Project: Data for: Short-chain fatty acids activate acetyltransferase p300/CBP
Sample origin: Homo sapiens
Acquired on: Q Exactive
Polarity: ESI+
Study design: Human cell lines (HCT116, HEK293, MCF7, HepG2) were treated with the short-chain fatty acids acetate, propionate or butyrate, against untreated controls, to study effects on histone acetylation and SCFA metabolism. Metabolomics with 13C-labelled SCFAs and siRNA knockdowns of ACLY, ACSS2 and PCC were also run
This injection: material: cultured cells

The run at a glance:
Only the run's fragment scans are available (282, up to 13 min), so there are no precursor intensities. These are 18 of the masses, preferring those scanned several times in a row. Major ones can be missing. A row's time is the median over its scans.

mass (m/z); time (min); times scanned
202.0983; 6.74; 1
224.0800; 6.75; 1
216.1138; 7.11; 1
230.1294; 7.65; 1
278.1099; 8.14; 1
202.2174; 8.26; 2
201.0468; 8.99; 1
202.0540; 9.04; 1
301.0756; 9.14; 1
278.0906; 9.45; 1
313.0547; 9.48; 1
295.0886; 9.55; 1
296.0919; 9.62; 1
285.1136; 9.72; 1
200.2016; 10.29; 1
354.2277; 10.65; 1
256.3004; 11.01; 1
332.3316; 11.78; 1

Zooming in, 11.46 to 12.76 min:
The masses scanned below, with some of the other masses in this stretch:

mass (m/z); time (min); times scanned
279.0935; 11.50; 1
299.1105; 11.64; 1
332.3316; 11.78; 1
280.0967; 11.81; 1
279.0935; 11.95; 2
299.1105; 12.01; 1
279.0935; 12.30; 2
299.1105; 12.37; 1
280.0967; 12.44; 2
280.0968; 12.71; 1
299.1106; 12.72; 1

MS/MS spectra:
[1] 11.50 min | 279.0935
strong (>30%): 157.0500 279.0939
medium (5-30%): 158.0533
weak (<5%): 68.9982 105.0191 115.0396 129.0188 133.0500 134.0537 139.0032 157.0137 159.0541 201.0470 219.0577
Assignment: Ion formula probably C18H16OP+.

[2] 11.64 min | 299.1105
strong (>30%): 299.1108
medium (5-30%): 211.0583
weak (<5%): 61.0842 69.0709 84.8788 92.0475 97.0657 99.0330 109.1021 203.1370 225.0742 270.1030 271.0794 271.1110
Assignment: [M+Na]+ of C12H20O7, probably Triethyl citrate, CCOC(=O)CC(O)(CC(=O)OCC)C(=O)OCC. Likely class: Carboxylic acids and derivatives.
Structure candidates for C12H20O7 [M+Na]+, most likely first: Triethyl citrate, CCOC(=O)CC(O)(CC(=O)OCC)C(=O)OCC: 85%; not listed: 15%
Peaks: 69.0709 = C5H9+; 97.0657 = C6H9O+; 109.1021 = C8H13+; 211.0583 = C8H12NaO5+ (loss of C4H8O2); 225.0742 = C9H14NaO5+ (loss of C3H6O2); 271.0794 = C10H16NaO7+ (loss of C2H4); 299.1108 = C12H20NaO7+ precursor

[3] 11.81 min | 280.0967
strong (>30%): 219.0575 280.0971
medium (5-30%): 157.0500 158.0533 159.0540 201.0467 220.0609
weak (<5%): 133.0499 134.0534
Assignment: Ion formula probably C18H16OP+. What was isolated is the M+1 isotope of that ion.

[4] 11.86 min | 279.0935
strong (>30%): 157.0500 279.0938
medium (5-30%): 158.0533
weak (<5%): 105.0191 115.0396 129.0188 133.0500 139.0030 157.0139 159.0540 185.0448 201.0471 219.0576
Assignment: Ion formula probably C18H16OP+.

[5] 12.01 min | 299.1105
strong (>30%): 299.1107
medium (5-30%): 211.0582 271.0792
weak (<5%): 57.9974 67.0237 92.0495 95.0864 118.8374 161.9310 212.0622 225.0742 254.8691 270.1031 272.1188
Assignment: [M+Na]+ of C12H20O7; best candidate, uncertain: Triethyl citrate, CCOC(=O)CC(O)(CC(=O)OCC)C(=O)OCC. A better scan would help confirm this.
Structure candidates for C12H20O7 [M+Na]+, most likely first: Triethyl citrate, CCOC(=O)CC(O)(CC(=O)OCC)C(=O)OCC: 64%; CCOC(=O)C(CCC(CO)C(=O)O)C(=O)OCC: 5%; triethyl 1-hydroxypropane-1,2,3-tricarboxylate, CCOC(=O)CC(C(=O)OCC)C(O)C(=O)OCC: 3%; not listed: 28%
Peaks: 95.0864 = C7H11+; 211.0582 = C8H12NaO5+ (loss of C4H8O2); 225.0742 = C9H14NaO5+ (loss of C3H6O2); 271.0792 = C10H16NaO7+ (loss of C2H4); 299.1107 = C12H20NaO7+ precursor

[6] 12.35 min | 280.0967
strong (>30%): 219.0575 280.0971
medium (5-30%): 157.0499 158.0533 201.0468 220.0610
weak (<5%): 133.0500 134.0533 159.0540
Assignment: Ion formula probably C18H16OP+. What was isolated is the M+1 isotope of that ion.

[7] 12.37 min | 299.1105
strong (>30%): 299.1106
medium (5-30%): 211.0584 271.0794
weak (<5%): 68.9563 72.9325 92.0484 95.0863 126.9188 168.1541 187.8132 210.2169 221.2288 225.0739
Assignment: [M+Na]+ of C12H20O7, probably Triethyl citrate, CCOC(=O)CC(O)(CC(=O)OCC)C(=O)OCC. Likely class: Carboxylic acids and derivatives.
Structure candidates for C12H20O7 [M+Na]+, most likely first: Triethyl citrate, CCOC(=O)CC(O)(CC(=O)OCC)C(=O)OCC: 90%; not listed: 10%
Peaks: 95.0863 = C7H11+; 211.0584 = C8H12NaO5+ (loss of C4H8O2); 225.0739 = C9H14NaO5+ (loss of C3H6O2); 271.0794 = C10H16NaO7+ (loss of C2H4); 299.1106 = C12H20NaO7+ precursor

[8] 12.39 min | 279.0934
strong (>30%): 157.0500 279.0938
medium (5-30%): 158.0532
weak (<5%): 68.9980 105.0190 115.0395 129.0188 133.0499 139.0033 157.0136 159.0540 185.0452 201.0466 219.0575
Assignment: Ion formula probably C18H16OP+.

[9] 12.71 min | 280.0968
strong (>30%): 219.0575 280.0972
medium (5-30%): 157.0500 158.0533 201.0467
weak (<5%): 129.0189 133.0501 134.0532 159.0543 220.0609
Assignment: Ion formula probably C18H16OP+. What was isolated is the M+1 isotope of that ion.

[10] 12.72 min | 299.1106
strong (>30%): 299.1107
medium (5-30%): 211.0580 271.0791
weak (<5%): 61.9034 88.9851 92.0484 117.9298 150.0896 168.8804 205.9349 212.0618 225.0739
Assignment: [M+Na]+ of C12H20O7, probably Triethyl citrate, CCOC(=O)CC(O)(CC(=O)OCC)C(=O)OCC. Likely class: Carboxylic acids and derivatives.
Structure candidates for C12H20O7 [M+Na]+, most likely first: Triethyl citrate, CCOC(=O)CC(O)(CC(=O)OCC)C(=O)OCC: 89%; not listed: 11%
Peaks: 211.0580 = C8H12NaO5+ (loss of C4H8O2); 225.0739 = C9H14NaO5+ (loss of C3H6O2); 271.0791 = C10H16NaO7+ (loss of C2H4); 299.1107 = C12H20NaO7+ precursor

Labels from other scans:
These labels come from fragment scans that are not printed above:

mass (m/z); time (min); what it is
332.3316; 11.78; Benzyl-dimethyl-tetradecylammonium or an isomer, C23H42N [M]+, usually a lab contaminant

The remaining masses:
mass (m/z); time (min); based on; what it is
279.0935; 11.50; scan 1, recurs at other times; tentatively C18H16OP+ (perhaps background, or a peak's tail)
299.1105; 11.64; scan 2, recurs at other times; likely Triethyl citrate, C12H20O7 [M+Na]+, usually a lab contaminant (perhaps background, or a peak's tail)
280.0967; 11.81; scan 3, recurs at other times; perhaps an isotope peak of C18H16OP+ (perhaps background, or a peak's tail)
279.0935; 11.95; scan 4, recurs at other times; tentatively C18H16OP+ (perhaps background, or a peak's tail)
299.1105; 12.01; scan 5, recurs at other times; tentatively Triethyl citrate, C12H20O7 [M+Na]+, usually a lab contaminant (perhaps background, or a peak's tail)
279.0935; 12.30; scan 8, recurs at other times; tentatively C18H16OP+ (perhaps background, or a peak's tail)
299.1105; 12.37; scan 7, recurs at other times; likely Triethyl citrate, C12H20O7 [M+Na]+, usually a lab contaminant (perhaps background, or a peak's tail)
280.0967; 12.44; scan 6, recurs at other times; perhaps an isotope peak of C18H16OP+ (perhaps background, or a peak's tail)
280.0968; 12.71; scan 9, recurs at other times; perhaps an isotope peak of C18H16OP+ (perhaps background, or a peak's tail)
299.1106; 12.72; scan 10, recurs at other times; likely Triethyl citrate, C12H20O7 [M+Na]+, usually a lab contaminant (perhaps background, or a peak's tail)